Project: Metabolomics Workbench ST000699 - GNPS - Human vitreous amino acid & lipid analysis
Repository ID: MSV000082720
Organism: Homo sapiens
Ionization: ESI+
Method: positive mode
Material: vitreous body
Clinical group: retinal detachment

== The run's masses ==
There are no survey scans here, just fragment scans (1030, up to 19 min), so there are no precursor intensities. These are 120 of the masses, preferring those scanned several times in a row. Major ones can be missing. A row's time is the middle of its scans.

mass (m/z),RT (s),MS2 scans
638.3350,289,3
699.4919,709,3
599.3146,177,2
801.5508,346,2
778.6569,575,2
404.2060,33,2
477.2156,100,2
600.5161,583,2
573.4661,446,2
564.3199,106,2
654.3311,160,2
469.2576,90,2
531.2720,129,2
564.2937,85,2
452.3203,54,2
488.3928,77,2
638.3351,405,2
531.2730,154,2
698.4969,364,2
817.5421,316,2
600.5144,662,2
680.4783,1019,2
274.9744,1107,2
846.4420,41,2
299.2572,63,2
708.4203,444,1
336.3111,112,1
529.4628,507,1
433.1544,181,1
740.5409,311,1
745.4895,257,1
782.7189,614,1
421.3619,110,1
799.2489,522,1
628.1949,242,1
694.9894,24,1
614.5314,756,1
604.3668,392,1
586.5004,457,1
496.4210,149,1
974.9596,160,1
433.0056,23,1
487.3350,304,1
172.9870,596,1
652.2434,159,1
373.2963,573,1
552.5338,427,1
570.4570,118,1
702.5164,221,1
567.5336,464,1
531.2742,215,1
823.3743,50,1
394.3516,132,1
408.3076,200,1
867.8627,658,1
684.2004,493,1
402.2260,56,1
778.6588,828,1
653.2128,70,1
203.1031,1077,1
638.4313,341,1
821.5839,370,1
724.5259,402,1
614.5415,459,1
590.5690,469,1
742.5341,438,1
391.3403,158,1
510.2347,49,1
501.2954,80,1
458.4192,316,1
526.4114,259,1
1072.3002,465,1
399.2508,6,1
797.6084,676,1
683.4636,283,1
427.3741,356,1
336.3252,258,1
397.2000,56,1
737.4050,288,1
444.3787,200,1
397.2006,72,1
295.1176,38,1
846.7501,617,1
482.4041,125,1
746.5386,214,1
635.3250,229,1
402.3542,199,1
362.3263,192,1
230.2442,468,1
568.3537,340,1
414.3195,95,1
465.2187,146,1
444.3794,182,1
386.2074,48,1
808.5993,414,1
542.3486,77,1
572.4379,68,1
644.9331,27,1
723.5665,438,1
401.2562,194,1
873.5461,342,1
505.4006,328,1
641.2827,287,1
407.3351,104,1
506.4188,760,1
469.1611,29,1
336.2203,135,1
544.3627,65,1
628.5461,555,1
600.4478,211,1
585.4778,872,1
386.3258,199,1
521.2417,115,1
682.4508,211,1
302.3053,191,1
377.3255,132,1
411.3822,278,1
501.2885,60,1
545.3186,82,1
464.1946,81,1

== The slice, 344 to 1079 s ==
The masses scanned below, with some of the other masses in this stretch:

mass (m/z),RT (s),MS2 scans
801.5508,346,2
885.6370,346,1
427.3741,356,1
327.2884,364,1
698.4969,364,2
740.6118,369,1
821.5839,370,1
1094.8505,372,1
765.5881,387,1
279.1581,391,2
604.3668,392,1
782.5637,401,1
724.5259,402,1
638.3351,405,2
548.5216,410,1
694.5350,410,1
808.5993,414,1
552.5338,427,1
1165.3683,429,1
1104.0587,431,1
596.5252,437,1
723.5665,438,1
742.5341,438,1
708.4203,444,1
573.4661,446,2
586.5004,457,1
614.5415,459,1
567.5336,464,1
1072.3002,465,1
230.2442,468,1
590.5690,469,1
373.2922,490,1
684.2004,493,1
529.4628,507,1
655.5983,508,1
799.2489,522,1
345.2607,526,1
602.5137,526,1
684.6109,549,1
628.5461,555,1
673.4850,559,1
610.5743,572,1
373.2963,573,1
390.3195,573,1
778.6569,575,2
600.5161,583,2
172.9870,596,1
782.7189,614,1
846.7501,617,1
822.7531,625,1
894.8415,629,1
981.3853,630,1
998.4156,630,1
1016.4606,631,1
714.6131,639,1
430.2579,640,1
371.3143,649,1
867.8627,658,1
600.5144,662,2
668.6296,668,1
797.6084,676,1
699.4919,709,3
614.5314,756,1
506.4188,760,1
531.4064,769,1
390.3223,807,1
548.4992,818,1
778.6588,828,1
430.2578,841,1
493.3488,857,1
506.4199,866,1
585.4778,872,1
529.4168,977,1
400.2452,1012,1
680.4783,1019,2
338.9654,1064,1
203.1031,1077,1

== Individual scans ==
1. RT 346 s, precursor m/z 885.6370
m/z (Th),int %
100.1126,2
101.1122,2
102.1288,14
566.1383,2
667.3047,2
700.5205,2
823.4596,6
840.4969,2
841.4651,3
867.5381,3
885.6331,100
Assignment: By mass alone: 102.1288 C6H16N+, 100.1126 C6H14N+.

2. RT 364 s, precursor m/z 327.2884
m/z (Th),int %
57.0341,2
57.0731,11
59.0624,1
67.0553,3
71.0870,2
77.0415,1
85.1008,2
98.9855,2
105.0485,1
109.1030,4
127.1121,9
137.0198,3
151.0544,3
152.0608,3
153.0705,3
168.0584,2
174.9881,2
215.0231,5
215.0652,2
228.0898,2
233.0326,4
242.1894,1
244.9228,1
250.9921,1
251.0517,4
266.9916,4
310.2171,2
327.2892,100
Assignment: Ion formula probably C20H39O3+. The call may need more than this one scan.

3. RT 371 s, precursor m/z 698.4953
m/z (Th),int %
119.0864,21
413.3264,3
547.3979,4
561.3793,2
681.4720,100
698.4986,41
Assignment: Mass differences fit NH3 to 681.4720. Peaks explained: 681.4720 C42H65O7+, 547.3979 C33H55O6+, 119.0864 C9H11+. Ion formula probably C42H68NO7+.
Ranked candidates for C42H64O7 [M+NH4]+:
- CCCCCCCCCCCCCCCCCC(=O)OCC(O)C1OC(c2ccc(C)c(C)c2)OC2COC(c3ccc(C)c(C)c3)OC21 (0.14)
- not listed (0.86)

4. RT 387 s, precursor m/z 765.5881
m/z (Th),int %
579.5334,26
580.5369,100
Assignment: Tentatively the lipid SM 37:2;O2 (C42H83N2O6P, [M+Na]+). Another ion of the same compound would help confirm this.

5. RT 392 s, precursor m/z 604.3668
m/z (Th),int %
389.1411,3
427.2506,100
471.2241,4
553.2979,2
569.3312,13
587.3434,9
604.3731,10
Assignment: Mass differences fit H2O + NH3 to 569.3312.

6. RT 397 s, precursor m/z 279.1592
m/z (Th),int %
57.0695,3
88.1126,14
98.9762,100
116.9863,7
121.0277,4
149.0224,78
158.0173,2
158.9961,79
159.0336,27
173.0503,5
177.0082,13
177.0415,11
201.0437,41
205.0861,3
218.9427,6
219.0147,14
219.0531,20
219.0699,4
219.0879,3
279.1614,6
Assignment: Reads as calcium adduct ion (CaC10H27N2O4+).

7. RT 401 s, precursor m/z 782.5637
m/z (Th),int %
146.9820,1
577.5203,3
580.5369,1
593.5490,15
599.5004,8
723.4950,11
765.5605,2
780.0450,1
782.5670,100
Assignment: Mass differences fit C3H9N to 723.4950. Fragment formulas: 723.4950 C39H73NaO8P+, 599.5004 C37H68NaO4+, 146.9820 C2H5NaO4P+. C42H82NNaO8P+; most likely C42H82NO8P as [M+Na]+. No structure assigned. Likely class: Glycerophospholipids.

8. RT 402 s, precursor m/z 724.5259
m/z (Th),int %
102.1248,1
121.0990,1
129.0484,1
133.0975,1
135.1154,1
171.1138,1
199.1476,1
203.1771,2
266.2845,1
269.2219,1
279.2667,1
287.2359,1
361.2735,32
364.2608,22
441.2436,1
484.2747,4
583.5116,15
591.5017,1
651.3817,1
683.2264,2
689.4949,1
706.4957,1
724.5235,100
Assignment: Mass differences fit C2H8NO4P to 583.5116. Assigned ions: 583.5116 C39H67O3+, 364.2608 C18H39NO4P+, 361.2735 C23H37O3+, 287.2359 C20H31O+. Tentatively the lipid PE O-36:5 (C41H74NO7P, [M+H]+).

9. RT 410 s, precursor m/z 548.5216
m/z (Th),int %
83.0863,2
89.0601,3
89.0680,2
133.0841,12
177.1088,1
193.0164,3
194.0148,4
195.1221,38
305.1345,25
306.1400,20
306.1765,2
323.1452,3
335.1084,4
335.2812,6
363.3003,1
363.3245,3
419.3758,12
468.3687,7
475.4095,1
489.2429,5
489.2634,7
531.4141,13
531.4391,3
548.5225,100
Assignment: Ion formula probably C32H70NO5+. A better scan would help confirm this.

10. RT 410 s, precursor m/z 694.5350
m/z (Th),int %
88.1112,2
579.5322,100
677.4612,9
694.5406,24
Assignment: Ion formula probably C37H77NO8P+. A better scan would help confirm this.

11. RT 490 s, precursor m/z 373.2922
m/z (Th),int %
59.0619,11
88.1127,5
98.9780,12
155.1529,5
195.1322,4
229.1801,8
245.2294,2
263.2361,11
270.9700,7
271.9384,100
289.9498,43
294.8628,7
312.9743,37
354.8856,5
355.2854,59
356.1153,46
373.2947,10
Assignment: Assigned ions: 355.2854 C21H39O4+, 263.2361 C18H31O+, 229.1801 C13H25O3+. Ion formula probably C21H41O5+. Some main peaks are unassigned, so the spectrum may be mixed.

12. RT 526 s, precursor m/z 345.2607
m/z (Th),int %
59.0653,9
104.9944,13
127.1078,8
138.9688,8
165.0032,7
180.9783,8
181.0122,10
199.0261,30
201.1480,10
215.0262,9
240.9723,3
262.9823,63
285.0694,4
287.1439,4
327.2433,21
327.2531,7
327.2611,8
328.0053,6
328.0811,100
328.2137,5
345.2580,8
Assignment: Ion formula probably C19H37O5+. Some main peaks are unassigned, so the spectrum may be mixed.

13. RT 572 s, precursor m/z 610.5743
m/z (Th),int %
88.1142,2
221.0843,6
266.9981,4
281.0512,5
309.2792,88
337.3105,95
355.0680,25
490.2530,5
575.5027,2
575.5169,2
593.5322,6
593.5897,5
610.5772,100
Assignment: Tentative formulas, best first: C38H76NO4+ 0.39.

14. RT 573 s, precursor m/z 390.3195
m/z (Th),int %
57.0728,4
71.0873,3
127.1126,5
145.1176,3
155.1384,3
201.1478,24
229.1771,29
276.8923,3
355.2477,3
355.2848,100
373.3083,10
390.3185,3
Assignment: Mass differences fit H2O + NH3 to 355.2848. Tentative formulas, best first: C21H44NO5+ 0.45.

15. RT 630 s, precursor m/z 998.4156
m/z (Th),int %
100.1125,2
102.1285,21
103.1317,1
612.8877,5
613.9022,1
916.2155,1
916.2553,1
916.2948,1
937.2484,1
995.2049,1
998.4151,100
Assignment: By mass alone: 102.1285 C6H16N+, 100.1125 C6H14N+.

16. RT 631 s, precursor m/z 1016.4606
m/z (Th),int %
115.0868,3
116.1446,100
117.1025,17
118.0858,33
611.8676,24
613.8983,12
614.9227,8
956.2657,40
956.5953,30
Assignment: By mass alone: 118.0858 C5H12NO2+, 117.1025 C5H13N2O+.

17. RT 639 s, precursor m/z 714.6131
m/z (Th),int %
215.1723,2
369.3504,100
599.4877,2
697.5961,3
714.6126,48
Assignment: [M+NH4]+ of CE 22:6, C49H76O2 (rule-based lipid annotation). Double-bond position and branching are not determined.

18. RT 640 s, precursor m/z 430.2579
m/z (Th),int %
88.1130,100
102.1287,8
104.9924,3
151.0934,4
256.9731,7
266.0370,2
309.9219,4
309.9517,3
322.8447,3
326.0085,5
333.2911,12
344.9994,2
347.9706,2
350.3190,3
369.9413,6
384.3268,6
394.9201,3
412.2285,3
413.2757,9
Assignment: By mass alone: 102.1287 C6H16N+, 88.1130 C5H14N+.

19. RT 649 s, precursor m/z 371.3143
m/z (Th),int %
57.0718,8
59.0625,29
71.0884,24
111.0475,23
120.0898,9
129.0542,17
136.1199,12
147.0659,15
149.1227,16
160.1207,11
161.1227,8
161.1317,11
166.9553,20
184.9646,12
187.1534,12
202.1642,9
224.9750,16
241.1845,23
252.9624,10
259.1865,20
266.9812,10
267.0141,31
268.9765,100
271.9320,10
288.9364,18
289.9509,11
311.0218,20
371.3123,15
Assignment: Assigned ions: 147.0659 C6H11O4+, 129.0542 C6H9O3+. Ion formula probably C22H43O4+.

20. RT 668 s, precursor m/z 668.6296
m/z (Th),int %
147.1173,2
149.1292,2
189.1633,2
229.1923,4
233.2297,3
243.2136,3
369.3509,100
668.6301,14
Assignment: cholesteryl ester; CE 18:1; C45H78O2; [M+NH4]+. The chain is known only by its carbons and double bonds.

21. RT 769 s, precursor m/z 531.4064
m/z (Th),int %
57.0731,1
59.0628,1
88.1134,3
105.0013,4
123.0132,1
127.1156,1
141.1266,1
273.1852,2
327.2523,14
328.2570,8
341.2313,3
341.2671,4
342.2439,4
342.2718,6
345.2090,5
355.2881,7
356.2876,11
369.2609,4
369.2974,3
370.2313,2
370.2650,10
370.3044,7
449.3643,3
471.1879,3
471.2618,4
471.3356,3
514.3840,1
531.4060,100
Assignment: Ion formula probably C29H56NO7+. The selected precursor is its M+1 isotope peak.

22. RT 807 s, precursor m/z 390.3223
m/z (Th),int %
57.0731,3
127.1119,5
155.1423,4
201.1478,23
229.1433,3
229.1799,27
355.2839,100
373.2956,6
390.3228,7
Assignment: Assigned ions: 373.2956 C21H41O5+, 355.2839 C21H39O4+, 229.1799 C13H25O3+, 201.1478 C11H21O3+, 127.1119 C8H15O+. Ion formula probably C21H44NO5+.

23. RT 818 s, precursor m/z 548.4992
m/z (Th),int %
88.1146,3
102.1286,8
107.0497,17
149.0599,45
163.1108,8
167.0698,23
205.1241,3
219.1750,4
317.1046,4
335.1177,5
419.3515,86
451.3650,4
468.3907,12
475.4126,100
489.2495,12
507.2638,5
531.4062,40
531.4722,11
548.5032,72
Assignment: Mass differences fit NH3 to 531.4722. Fragment formulas: 475.4126 C31H55O3+, 419.3515 C27H47O3+, 149.0599 C9H9O2+. [M+NH4]+ of C35H62O3; probably Irganox 1076, CCCCCCCCCCCCCCCCCCOC(=O)CCc1cc(C(C)(C)C)c(O)c(C(C)(C)C)c1 or a near isomer. Likely class: Fatty Acyls.
Ranked candidates for C35H62O3 [M+NH4]+:
- Irganox 1076, CCCCCCCCCCCCCCCCCCOC(=O)CCc1cc(C(C)(C)C)c(O)c(C(C)(C)C)c1 (0.38)
- octadecyl 3-(2,3-ditert-butyl-4-hydroxyphenyl)propanoate, CCCCCCCCCCCCCCCCCCOC(=O)CCc1ccc(O)c(C(C)(C)C)c1C(C)(C)C (0.03)
- not listed (0.59)

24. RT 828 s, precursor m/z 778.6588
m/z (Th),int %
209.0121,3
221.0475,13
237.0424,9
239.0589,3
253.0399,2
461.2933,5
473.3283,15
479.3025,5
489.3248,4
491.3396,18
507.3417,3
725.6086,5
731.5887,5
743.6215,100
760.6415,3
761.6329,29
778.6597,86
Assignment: Mass differences fit NH3 to 761.6329, H2O + NH3 to 743.6215.

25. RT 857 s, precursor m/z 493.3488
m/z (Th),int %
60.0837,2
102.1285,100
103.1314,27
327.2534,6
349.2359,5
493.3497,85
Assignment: Ion formula C27H50NaO6+; adduct and structure open. Some main peaks are unassigned, so the spectrum may be mixed.

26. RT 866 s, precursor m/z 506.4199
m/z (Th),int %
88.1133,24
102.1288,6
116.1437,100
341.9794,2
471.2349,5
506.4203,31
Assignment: Tentative formulas, best first: C31H56NO4+ 0.62. If right, neutral C31H55NO4, [M+H]+. If C31H56NO4+: fragment formulas: 116.1437 C7H18N+, 102.1288 C6H16N+.

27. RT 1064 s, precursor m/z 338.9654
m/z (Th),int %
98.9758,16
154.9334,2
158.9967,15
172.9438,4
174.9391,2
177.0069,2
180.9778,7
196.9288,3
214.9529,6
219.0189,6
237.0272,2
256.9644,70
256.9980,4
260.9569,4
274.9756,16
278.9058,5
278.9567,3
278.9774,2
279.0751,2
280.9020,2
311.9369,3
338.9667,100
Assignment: Reads as inorganic or metal-containing ion.

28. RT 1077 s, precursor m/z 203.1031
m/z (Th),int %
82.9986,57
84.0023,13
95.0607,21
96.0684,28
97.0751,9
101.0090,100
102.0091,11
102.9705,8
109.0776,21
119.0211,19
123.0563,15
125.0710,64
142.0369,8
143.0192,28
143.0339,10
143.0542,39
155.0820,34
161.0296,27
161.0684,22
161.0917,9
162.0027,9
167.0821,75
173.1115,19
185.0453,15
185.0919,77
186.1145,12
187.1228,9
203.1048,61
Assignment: Mass differences fit 2 H2O to 167.0821. By mass alone: 161.0917 C6H13N2O3+, 95.0607 C5H7N2+.

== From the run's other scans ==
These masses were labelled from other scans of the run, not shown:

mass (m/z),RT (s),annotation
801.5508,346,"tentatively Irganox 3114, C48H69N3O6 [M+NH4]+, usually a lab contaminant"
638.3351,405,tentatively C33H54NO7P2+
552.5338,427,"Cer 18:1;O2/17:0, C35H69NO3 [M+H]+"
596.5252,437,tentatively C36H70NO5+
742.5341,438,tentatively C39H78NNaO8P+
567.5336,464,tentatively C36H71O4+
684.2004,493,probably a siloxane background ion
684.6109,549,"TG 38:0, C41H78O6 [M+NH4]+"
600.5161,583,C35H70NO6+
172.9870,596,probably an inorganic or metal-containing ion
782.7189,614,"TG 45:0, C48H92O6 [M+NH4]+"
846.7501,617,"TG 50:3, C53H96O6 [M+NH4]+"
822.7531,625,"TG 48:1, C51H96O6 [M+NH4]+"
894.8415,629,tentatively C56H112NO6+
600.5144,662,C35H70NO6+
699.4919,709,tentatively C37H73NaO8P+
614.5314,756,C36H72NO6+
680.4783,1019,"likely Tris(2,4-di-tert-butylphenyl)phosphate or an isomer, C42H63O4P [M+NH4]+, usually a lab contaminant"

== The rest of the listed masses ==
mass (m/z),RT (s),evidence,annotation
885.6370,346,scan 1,no label
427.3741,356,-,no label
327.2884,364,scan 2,tentatively C20H39O3+
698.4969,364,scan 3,tentatively C42H68NO7+
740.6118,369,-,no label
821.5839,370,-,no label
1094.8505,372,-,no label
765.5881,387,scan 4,"tentatively SM 37:2;O2, C42H83N2O6P [M+Na]+"
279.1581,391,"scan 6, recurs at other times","probably a calcium adduct ion (perhaps background, or a peak's tail)"
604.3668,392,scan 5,no label
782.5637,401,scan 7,probably C42H82NO8P [M+Na]+
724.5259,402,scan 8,"tentatively PE O-36:5, C41H74NO7P [M+H]+"
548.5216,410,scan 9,tentatively C32H70NO5+
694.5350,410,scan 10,tentatively C37H77NO8P+
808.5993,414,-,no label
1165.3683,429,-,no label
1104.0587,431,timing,probably [2M+H]+ of the molecule that gives 552.5338 (Cer 18:1;O2/17:0)
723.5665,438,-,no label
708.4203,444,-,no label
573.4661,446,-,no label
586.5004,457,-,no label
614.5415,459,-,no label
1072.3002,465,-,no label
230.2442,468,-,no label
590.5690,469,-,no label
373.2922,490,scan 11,tentatively C21H41O5+ (the spectrum may be mixed)
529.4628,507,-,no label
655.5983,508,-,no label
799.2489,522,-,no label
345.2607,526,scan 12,tentatively C19H37O5+ (the spectrum may be mixed)
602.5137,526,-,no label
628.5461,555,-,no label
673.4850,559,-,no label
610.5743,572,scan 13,no label
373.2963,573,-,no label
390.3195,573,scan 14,no label
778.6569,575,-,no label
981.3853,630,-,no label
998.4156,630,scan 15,no label
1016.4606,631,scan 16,no label
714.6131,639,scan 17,"CE 22:6, C49H76O2 [M+NH4]+"
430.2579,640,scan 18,no label
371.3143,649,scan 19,tentatively C22H43O4+
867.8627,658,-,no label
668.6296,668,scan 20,"CE 18:1, C45H78O2 [M+NH4]+"
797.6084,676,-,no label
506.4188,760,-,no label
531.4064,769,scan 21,perhaps an isotope peak of C29H56NO7+
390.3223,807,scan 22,tentatively C21H44NO5+
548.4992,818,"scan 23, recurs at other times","likely Irganox 1076 or an isomer, C35H62O3 [M+NH4]+, usually a lab contaminant (perhaps background, or a peak's tail)"
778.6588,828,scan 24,no label
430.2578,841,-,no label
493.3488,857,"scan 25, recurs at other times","probably C27H50NaO6+ (the spectrum may be mixed) (perhaps background, or a peak's tail)"
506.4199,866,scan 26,no label
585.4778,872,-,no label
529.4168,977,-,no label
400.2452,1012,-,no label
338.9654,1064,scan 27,probably an inorganic or metal-containing ion
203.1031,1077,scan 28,no label

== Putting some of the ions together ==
- At 427 s, 2 masses probably come from one molecule, Cer 18:1;O2/17:0 (C35H69NO3): 552.5338 [M+H]+ and 1104.0587 [2M+H]+.